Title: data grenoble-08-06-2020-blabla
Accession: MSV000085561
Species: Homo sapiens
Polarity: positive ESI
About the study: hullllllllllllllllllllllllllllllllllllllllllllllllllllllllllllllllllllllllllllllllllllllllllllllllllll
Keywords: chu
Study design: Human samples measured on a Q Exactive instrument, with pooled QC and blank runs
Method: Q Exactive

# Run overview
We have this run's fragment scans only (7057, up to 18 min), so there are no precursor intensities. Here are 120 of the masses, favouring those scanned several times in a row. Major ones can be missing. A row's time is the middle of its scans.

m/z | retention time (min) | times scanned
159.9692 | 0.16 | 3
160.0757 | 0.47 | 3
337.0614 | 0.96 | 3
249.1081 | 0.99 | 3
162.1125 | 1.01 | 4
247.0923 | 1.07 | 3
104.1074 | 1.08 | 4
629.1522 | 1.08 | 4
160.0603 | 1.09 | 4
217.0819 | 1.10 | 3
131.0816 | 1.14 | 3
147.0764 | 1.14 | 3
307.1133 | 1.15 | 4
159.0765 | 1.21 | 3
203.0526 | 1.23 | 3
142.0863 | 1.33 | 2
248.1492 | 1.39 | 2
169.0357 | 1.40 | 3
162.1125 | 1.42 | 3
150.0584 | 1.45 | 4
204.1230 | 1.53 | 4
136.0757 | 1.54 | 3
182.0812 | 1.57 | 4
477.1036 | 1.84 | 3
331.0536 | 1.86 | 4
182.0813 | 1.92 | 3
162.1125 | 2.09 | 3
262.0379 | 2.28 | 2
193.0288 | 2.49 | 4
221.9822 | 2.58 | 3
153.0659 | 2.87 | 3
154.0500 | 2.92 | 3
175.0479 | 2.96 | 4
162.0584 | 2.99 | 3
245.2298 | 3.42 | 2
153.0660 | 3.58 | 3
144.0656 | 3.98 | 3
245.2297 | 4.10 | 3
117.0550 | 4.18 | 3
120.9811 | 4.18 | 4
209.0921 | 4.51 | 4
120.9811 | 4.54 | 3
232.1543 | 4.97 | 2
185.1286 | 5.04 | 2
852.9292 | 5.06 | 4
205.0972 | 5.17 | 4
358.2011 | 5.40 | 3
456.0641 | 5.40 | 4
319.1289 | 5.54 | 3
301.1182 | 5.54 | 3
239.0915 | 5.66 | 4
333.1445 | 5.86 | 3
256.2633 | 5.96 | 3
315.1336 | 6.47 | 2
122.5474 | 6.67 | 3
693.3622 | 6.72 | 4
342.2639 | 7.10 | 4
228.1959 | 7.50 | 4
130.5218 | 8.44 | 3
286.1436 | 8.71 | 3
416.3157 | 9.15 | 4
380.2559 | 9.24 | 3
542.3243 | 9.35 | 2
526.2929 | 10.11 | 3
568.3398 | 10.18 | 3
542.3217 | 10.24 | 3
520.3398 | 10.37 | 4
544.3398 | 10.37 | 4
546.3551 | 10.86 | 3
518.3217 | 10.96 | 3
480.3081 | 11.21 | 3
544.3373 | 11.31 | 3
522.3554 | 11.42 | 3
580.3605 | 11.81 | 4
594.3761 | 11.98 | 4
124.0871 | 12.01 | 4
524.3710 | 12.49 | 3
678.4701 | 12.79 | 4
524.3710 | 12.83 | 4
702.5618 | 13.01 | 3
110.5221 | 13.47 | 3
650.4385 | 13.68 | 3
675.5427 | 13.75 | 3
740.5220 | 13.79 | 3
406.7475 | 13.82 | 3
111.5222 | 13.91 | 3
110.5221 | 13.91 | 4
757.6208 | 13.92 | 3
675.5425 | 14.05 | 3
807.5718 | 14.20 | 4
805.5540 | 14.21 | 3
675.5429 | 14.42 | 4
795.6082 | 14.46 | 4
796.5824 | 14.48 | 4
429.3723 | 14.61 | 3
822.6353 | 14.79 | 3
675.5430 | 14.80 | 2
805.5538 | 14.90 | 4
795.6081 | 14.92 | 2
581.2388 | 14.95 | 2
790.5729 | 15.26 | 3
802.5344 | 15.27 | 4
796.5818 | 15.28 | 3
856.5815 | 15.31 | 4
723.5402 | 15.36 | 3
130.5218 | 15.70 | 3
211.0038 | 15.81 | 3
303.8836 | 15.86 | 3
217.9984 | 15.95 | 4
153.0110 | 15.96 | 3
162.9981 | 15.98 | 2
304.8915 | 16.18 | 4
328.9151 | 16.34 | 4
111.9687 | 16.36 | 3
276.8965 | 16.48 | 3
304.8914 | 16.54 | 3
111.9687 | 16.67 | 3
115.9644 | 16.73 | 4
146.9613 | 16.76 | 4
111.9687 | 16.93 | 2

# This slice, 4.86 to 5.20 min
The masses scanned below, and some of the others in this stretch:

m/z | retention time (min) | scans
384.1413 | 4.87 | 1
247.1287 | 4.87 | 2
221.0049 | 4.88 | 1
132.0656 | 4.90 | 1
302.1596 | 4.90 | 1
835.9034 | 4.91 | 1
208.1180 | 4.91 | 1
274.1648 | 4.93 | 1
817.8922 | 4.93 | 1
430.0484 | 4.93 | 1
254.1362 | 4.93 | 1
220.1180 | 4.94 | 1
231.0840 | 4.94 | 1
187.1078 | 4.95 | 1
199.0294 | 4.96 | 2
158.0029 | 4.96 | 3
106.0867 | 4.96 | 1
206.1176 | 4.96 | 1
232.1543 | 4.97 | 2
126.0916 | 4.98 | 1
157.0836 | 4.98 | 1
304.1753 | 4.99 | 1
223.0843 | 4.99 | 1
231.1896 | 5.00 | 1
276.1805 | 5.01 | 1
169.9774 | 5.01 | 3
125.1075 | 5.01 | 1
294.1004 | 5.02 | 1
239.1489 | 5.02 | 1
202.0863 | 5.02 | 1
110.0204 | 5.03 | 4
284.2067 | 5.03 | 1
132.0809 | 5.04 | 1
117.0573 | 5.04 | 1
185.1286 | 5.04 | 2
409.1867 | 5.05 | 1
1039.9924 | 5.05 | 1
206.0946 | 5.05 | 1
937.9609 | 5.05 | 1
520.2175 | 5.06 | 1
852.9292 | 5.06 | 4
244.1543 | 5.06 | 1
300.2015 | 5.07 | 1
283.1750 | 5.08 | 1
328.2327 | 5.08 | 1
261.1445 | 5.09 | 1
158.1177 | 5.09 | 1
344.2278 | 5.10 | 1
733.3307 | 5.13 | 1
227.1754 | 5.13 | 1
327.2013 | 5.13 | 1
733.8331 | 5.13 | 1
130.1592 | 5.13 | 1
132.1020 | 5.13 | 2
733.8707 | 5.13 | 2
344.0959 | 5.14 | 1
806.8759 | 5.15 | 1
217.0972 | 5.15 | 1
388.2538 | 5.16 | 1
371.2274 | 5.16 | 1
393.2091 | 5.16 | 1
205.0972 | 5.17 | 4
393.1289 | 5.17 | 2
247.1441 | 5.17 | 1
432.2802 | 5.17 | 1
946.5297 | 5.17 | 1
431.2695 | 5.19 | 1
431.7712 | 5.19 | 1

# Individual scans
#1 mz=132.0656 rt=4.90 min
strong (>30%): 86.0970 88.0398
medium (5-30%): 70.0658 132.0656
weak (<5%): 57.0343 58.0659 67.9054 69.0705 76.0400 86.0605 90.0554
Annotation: Tentative composition C5H10NO3+. Possibly formed in the source. Some main peaks are unassigned, so the spectrum may be mixed.

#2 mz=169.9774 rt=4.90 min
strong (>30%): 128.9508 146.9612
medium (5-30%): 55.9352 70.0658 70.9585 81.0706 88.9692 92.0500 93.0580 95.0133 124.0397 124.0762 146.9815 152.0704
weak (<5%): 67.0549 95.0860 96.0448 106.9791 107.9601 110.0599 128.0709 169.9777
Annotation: Likely iron adduct ion: FeC4H6N2O2+.

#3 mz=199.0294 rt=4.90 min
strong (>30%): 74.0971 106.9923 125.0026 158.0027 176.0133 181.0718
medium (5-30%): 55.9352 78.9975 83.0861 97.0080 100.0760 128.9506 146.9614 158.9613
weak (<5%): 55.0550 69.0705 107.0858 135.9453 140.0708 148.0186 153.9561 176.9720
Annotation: No annotation.

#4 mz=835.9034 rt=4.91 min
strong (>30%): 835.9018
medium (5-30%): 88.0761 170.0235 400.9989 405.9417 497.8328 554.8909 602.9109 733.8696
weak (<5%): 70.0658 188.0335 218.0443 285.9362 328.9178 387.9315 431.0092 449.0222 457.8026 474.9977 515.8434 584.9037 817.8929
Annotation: Fragments with one fitting formula: 88.0761 C4H10NO+, 70.0658 C4H8N+. Commonly read as 70.0658 (proline immonium), though other structures fit.

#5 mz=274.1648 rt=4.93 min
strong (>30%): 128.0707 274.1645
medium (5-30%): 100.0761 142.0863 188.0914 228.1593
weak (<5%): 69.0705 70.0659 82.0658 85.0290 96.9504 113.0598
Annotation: Likely formula C13H23NO5 ([M+H]+, ion C13H24NO5+). Likely class: Carboxylic acids and derivatives.
Annotated peaks:
- 274.1645: C13H24NO5+ (precursor)
- 228.1593: C12H22NO3+ (CH2O2 lost)
- 188.0914: C8H14NO4+ (C5H10O lost)
- 142.0863: C7H12NO2+
- 128.0707: C6H10NO2+
- 100.0761: C5H10NO+
Candidates for C13H23NO5 [M+H]+, with the chance of each:
- 0.19 O=C(CCN1CCCC1C(=O)O)OCCCCCO (in silico)
- 0.81 none of these

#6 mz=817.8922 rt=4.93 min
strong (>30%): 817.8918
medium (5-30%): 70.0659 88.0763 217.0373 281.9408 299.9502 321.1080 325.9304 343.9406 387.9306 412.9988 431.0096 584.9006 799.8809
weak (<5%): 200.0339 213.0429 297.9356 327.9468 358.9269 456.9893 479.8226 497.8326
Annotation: Fragments with one fitting formula: 88.0763 C4H10NO+, 70.0659 C4H8N+. Commonly read as 70.0659 (proline immonium), though other structures fit.

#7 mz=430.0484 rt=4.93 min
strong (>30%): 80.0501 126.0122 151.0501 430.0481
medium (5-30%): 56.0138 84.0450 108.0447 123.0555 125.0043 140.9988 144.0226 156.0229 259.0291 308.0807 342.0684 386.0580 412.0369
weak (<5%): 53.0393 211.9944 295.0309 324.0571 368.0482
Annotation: Level 4: C15H8FN9O4S | [M+H]+.
Annotated peaks:
- 430.0481: C15H9FN9O4S+ (precursor)
- 386.0580: C14H9FN9O2S+ (CO2 lost)
- 368.0482: C14H7FN9OS+ (CH2O3 lost)
- 342.0684: C13H9FN9S+ (C2O4 lost)
- 308.0807: C13H7FN9+
- 259.0291: C11H7N4O2S+
- 126.0122: C4H4N3S+
- 56.0138: C2H2NO+

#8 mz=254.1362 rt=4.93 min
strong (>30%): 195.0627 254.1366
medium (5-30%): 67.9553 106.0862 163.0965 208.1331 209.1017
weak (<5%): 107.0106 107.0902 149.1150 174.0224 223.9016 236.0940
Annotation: Likely formula C11H21NO4 ([M+Na]+, ion C11H21NNaO4+).
Annotated peaks:
- 254.1366: C11H21NNaO4+ (precursor)
- 195.0627: C8H12NaO4+ (C3H9N lost)
- 163.0965: C7H15O4+ (C4H6NNa lost)
- 107.0106: C4H4NaO2+
- 106.0862: C4H12NO2+

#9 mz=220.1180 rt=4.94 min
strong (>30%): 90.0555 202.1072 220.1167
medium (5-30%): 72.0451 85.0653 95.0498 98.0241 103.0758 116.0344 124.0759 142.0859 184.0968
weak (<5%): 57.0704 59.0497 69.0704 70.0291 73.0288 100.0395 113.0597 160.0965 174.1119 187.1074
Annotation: Putatively pantothenic acid (C9H17NO5, [M+H]+): CC(C)(CO)C(O)C(=O)NCCC(=O)O. (Organooxygen compounds).
Annotated peaks:
- 220.1167: C9H18NO5+ (precursor)
- 202.1072: C9H16NO4+ (H2O lost)
- 184.0968: C9H14NO3+ (2 H2O lost)
- 160.0965: C7H14NO3+ (piece *CNC(=O)C(O)C(C)(C)CO)
- 142.0859: C7H12NO2+ (C2H6O3 lost)
- 124.0759: C7H10NO+
- 116.0344: C4H6NO3+ (piece *C(=O)NCCC(=O)O)
- 113.0597: C6H9O2+
- 103.0758: C5H11O2+ (piece *C(O)C(C)(C)CO)
- 100.0395: C4H6NO2+
- 98.0241: C4H4NO2+
- 95.0498: C6H7O+
- 90.0555: C3H8NO2+
- 85.0653: C5H9O+
- 73.0288: C3H5O2+
- 72.0451: C3H6NO+
- 70.0291: C3H4NO+
- 69.0704: C5H9+
- 59.0497: C3H7O+
- 57.0704: C4H9+

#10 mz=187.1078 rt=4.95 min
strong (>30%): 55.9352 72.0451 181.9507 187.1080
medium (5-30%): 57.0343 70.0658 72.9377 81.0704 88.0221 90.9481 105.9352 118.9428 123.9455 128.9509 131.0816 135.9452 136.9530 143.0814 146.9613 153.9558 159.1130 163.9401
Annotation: Tentative composition C8H15N2O3+. Another ion of the same compound would help confirm this. Some main peaks are unassigned, so the spectrum may be mixed.

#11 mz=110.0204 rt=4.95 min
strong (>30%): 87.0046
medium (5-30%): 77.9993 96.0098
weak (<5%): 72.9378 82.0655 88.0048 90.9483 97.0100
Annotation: Reads as inorganic or metal-containing ion.

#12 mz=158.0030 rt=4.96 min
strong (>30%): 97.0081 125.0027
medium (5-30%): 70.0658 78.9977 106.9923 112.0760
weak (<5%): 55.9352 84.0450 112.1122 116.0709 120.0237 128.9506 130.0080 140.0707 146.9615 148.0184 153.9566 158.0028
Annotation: Unassigned.

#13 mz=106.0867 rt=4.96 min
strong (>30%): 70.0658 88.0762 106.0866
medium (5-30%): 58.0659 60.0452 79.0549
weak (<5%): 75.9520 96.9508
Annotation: Likely Diethanolamine, OCCNCCO or a close isomer (C4H11NO2, [M+H]+).
Annotated peaks:
- 106.0866: C4H12NO2+ (precursor)
- 88.0762: C4H10NO+ (H2O lost)
- 70.0658: C4H8N+ (2 H2O lost)
- 60.0452: C2H6NO+ (C2H6O lost)
- 58.0659: C3H8N+ (CH4O2 lost)
Candidates for C4H11NO2 [M+H]+, with the chance of each:
- 0.45 Diethanolamine, OCCNCCO
- 0.55 none of these

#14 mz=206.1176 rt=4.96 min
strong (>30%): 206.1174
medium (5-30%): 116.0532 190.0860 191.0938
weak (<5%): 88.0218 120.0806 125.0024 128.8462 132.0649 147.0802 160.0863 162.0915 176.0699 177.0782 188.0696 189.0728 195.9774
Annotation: [M+H]+ of C12H15NO2, probably Dehydrosalsolidine, COc1cc2c(cc1OC)C(C)=NCC2. Likely class: Dihydroisoquinolines.
Annotated peaks:
- 206.1174: C12H16NO2+ (precursor)
- 191.0938: C11H13NO2+•
- 190.0860: C11H12NO2+ (CH4 lost)
- 177.0782: C10H11NO2+•
- 162.0915: C10H12NO+ (C2H4O lost)
- 147.0802: C10H11O+ (C2H5NO lost)
- 120.0806: C8H10N+ (C4H6O2 lost)
Candidates for C12H15NO2 [M+H]+, with the chance of each:
- 0.76 Dehydrosalsolidine, COc1cc2c(cc1OC)C(C)=NCC2
- 0.24 none of these

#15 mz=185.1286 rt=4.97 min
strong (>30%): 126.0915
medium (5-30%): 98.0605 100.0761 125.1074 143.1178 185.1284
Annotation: Tentatively N-[3-(2-oxopyrrolidin-1-yl)propyl]acetamide, CC(=O)NCCCN1CCCC1=O or a related isomer (C9H16N2O2, [M+H]+). Likely class: Pyrrolidines.
Annotated peaks:
- 185.1284: C9H17N2O2+ (precursor)
- 143.1178: C7H15N2O+ (C2H2O lost)
- 126.0915: C7H12NO+ (C2H5NO lost)
- 125.1074: C7H13N2+ (C2H4O2 lost)
- 100.0761: C5H10NO+ (C4H7NO lost)
- 98.0605: C5H8NO+ (C4H9NO lost)
Candidates for C9H16N2O2 [M+H]+, with the chance of each:
- 0.45 N-[3-(2-oxopyrrolidin-1-yl)propyl]acetamide, CC(=O)NCCCN1CCCC1=O
- 0.55 none of these

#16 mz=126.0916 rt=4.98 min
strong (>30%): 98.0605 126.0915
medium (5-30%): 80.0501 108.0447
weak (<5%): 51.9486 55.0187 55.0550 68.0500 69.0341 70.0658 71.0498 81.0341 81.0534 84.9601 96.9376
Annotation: Composition C7H12NO+; not identified further. Possibly formed in the source.
Annotated peaks:
- 126.0915: C7H12NO+ (precursor)
- 98.0605: C5H8NO+ (C2H4 lost)
- 80.0501: C5H6N+ (C2H6O lost)
- 70.0658: C4H8N+ (C3H4O lost)
- 69.0341: C4H5O+ (C3H7N lost)

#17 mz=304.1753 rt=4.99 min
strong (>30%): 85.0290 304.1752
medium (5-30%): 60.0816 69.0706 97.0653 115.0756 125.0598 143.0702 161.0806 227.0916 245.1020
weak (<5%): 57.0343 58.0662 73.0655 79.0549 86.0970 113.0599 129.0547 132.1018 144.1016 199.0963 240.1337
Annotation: [M+H]+ of CAR 7:1;O2, C14H25NO6 (rule-based lipid annotation).
Annotated peaks:
- 304.1752: C14H26NO6+ (precursor)
- 245.1020: C11H17O6+ (C3H9N lost)
- 227.0916: C11H15O5+
- 161.0806: C7H13O4+
- 144.1016: C7H14NO2+
- 143.0702: C7H11O3+
- 125.0598: C7H9O2+
- 115.0756: C6H11O2+
- 97.0653: C6H9O+
- 85.0290: C4H5O2+
- 69.0706: C5H9+
- 60.0816: C3H10N+

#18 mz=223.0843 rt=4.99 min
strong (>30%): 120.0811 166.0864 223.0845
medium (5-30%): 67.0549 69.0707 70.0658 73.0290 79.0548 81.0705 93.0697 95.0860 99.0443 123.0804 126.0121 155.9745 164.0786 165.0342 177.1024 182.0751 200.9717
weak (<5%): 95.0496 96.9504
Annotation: Elutes with scan 15, and the two masses fit one molecule, C9H16N2O2, as [M+H]+ there and [M+K]+ here. [M+K]+ of C9H16N2O2, probably N-[3-(2-oxopyrrolidin-1-yl)propyl]acetamide, CC(=O)NCCCN1CCCC1=O. Another ion of the same compound would help confirm this.
Annotated peaks:
- 223.0845: C9H16KN2O2+ (precursor)
- 166.0864: C9H12NO2+
- 123.0804: C8H11O+
- 120.0811: C8H10N+
- 99.0443: C5H7O2+
- 95.0860: C7H11+
- 95.0496: C6H7O+
- 93.0697: C7H9+
- 81.0705: C6H9+
- 79.0548: C6H7+
- 73.0290: C3H5O2+
- 70.0658: C4H8N+ pyrrolinium (proline/pyrrolidine immonium)
- 69.0707: C5H9+
- 67.0549: C5H7+

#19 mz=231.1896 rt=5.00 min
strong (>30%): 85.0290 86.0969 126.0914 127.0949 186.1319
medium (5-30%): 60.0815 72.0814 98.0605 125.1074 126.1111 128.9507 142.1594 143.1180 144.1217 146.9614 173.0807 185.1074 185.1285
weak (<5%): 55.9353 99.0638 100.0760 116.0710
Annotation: Composition C11H24N3O2+; not identified further. The selected precursor is its M+1 isotope peak.

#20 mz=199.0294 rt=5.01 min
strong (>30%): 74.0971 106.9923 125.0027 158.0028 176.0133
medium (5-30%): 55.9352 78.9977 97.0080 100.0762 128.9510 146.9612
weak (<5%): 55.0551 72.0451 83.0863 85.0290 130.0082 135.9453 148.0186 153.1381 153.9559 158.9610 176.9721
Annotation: Not annotated.

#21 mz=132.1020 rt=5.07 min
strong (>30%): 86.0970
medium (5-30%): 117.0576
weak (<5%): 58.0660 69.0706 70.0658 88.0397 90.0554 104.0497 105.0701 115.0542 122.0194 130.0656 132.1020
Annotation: Tentatively Isoleucine, CCC(C)C(N)C(=O)O or a related isomer (C6H13NO2, [M+H]+). Likely class: Carboxylic acids and derivatives.
Annotated peaks:
- 132.1020: C6H14NO2+ (precursor)
- 88.0397: C3H6NO2+ (C3H8 lost)
- 86.0970: C5H12N+ (CH2O2 lost)
- 69.0706: C5H9+ (CH5NO2 lost)

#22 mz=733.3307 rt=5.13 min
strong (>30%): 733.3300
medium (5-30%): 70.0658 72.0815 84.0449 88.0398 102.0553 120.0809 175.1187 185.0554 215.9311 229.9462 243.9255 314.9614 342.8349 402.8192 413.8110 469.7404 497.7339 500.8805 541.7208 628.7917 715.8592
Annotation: Fragments with one fitting formula: 120.0809 C8H10N+, 102.0553 C4H8NO2+, 88.0398 C3H6NO2+, 84.0449 C4H6NO+, 72.0815 C4H10N+, 70.0658 C4H8N+. Commonly read as 120.0809 (phenylalanine immonium), 84.0449 (glutamate or glutamine fragment), 70.0658 (proline immonium), though other structures fit.

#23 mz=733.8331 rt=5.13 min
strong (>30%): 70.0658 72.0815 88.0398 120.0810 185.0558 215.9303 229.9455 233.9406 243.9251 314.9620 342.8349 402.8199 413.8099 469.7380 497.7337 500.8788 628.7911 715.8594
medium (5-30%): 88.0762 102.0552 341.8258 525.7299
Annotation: Fragments with one fitting formula: 120.0810 C8H10N+, 102.0552 C4H8NO2+, 88.0762 C4H10NO+, 88.0398 C3H6NO2+, 72.0815 C4H10N+, 70.0658 C4H8N+. Commonly read as 120.0810 (phenylalanine immonium), 70.0658 (proline immonium), though other structures fit.

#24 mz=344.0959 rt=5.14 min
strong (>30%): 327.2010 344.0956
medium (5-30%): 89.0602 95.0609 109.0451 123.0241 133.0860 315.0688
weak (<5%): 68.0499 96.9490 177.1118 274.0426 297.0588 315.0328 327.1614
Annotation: Fragments with one fitting formula: 133.0860 C6H13O3+, 95.0609 C5H7N2+, 89.0602 C4H9O2+. Commonly read as 133.0860 (polyethylene glycol unit), 89.0602 (polyethylene glycol unit), though other structures fit.

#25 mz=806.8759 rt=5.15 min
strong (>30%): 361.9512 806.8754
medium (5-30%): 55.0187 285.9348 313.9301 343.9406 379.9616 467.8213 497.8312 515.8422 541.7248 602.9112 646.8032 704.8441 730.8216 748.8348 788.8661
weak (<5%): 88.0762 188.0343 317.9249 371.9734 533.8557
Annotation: Fragments with one fitting formula: 88.0762 C4H10NO+.

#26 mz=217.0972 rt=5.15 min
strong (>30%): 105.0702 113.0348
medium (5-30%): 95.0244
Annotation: [M+H]+ of C12H12N2O2, probably 1-[(1R)-1-phenylethyl]-1H-imidazole-5-carboxylic acid, CC(c1ccccc1)n1cncc1C(=O)O.
Annotated peaks:
- 113.0348: C4H5N2O2+ (piece *n1cncc1C(=O)O)
- 105.0702: C8H9+ (piece *C(C)c1ccccc1)
- 95.0244: C4H3N2O+
Candidates for C12H12N2O2 [M+H]+, with the chance of each:
- 0.83 1-[(1R)-1-phenylethyl]-1H-imidazole-5-carboxylic acid, CC(c1ccccc1)n1cncc1C(=O)O
- 0.17 none of these

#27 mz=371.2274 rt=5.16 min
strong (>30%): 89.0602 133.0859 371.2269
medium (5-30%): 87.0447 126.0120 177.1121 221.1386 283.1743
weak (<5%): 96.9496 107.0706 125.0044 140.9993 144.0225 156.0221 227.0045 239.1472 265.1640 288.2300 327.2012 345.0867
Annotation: [M+H]+ of C16H34O9: Octaethylene glycol, OCCOCCOCCOCCOCCOCCOCCOCCO. Likely class: Organooxygen compounds.
Annotated peaks:
- 371.2269: C16H35O9+ (precursor)
- 221.1386: C10H21O5+ (piece *CCOCCOCCOCCOCCO)
- 177.1121: C8H17O4+ (piece *CCOCCOCCOCCO)
- 133.0859: C6H13O3+ (piece *CCOCCOCCO)
- 89.0602: C4H9O2+ (piece *CCOCCO)
- 87.0447: C4H7O2+
Candidates for C16H34O9 [M+H]+, with the chance of each:
- 0.91 Octaethylene glycol, OCCOCCOCCOCCOCCOCCOCCOCCO
- 0.09 none of these

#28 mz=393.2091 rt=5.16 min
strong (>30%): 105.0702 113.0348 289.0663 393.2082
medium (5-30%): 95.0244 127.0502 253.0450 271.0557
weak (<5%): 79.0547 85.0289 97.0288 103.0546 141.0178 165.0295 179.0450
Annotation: Appears at about the same time as scan 27, and the two masses fit one molecule, C16H34O9, as [M+H]+ there and [M+Na]+ here. Without that clue: Fragments with one fitting formula: 127.0502 C5H7N2O2+, 113.0348 C4H5N2O2+, 105.0702 C8H9+, 97.0288 C5H5O2+, 95.0244 C4H3N2O+.

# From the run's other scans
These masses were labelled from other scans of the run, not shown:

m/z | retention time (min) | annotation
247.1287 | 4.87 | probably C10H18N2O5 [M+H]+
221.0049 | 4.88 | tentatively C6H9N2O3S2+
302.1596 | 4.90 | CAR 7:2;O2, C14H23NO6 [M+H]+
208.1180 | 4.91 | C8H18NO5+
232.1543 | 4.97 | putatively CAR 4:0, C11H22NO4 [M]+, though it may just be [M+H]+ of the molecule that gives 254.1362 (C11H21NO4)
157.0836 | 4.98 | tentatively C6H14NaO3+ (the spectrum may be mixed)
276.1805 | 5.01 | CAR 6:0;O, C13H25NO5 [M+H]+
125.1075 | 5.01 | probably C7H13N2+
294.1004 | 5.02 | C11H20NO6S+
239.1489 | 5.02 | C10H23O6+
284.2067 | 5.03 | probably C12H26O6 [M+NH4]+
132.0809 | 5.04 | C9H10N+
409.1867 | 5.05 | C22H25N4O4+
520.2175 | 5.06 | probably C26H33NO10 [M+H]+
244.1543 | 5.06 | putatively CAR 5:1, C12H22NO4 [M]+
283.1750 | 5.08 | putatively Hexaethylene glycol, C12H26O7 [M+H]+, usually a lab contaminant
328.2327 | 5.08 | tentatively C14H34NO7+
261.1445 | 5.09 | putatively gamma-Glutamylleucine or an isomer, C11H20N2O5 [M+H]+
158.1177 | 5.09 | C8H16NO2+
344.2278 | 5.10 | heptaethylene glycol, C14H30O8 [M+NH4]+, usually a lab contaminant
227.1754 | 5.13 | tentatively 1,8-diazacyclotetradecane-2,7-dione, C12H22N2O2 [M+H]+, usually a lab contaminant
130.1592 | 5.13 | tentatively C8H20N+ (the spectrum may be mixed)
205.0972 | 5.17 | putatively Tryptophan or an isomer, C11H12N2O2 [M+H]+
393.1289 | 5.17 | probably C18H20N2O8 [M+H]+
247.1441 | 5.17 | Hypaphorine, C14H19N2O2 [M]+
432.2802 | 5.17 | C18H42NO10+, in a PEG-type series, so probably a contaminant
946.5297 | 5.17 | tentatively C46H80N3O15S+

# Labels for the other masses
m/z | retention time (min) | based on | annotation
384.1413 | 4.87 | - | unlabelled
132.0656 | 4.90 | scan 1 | tentatively C5H10NO3+ (the spectrum may be mixed)
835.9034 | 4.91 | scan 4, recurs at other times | unlabelled (perhaps background, or a peak's tail)
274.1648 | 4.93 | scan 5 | probably C13H23NO5 [M+H]+
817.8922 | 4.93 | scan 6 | unlabelled
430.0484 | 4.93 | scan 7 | probably C15H8FN9O4S [M+H]+
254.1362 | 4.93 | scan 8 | probably C11H21NO4 [M+Na]+
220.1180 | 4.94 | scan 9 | putatively pantothenic acid, C9H17NO5 [M+H]+
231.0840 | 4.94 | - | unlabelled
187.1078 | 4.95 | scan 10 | tentatively C8H15N2O3+ (the spectrum may be mixed)
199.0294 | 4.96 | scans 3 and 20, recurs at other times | unlabelled (perhaps background, or a peak's tail)
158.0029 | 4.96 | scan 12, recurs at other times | unlabelled (perhaps background, or a peak's tail)
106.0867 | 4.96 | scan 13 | likely Diethanolamine or an isomer, C4H11NO2 [M+H]+, usually a lab contaminant
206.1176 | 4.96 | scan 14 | likely Dehydrosalsolidine, C12H15NO2 [M+H]+
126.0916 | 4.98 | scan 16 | C7H12NO+
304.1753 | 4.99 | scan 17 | CAR 7:1;O2, C14H25NO6 [M+H]+
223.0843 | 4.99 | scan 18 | likely N-[3-(2-oxopyrrolidin-1-yl)propyl]acetamide, C9H16N2O2 [M+K]+
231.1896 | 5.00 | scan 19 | perhaps an isotope peak of C11H24N3O2+
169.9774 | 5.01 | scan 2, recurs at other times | probably an iron adduct ion (perhaps background, or a peak's tail)
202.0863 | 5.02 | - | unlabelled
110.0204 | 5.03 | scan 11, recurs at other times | probably an inorganic or metal-containing ion (perhaps background, or a peak's tail)
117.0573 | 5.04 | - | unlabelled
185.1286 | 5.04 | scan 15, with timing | probably [M+H]+ of the molecule that gives 223.0843 (likely N-[3-(2-oxopyrrolidin-1-yl)propyl]acetamide)
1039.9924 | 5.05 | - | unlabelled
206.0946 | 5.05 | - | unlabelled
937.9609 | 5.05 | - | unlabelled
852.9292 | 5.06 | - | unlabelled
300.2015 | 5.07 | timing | probably [M+NH4]+ of the molecule that gives 283.1750 (putatively Hexaethylene glycol), usually a lab contaminant
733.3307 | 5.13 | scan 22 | unlabelled
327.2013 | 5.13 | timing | probably [M+H]+ of the molecule that gives 344.2278 (heptaethylene glycol), usually a lab contaminant
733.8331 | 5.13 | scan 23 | unlabelled
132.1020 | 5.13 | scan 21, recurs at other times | tentatively Isoleucine or an isomer, C6H13NO2 [M+H]+ (perhaps background, or a peak's tail)
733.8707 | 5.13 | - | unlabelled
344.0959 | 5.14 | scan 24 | unlabelled
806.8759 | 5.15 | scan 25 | unlabelled
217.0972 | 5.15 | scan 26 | likely 1-[(1R)-1-phenylethyl]-1H-imidazole-5-carboxylic acid, C12H12N2O2 [M+H]+
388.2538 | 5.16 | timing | probably [M+NH4]+ of the molecule that gives 371.2274 (Octaethylene glycol), usually a lab contaminant
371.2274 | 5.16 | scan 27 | Octaethylene glycol, C16H34O9 [M+H]+, usually a lab contaminant
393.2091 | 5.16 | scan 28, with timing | probably [M+Na]+ of the molecule that gives 371.2274 (Octaethylene glycol), usually a lab contaminant
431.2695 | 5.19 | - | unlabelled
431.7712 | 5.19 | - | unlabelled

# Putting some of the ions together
- At 4.99 min, 2 masses probably come from one molecule, likely N-[3-(2-oxopyrrolidin-1-yl)propyl]acetamide (C9H16N2O2): 223.0843 [M+K]+ and 185.1286 [M+H]+.
- At 5.08 min, 2 masses probably come from one molecule, putatively Hexaethylene glycol (C12H26O7), usually a lab contaminant: 283.1750 [M+H]+ and 300.2015 [M+NH4]+.
- At 5.10 min, 2 masses probably come from one molecule, heptaethylene glycol (C14H30O8), usually a lab contaminant: 344.2278 [M+NH4]+ and 327.2013 [M+H]+.
- At 5.16 min, 3 masses probably come from one molecule, Octaethylene glycol (C16H34O9), usually a lab contaminant: 371.2274 [M+H]+, 393.2091 [M+Na]+ and 388.2538 [M+NH4]+.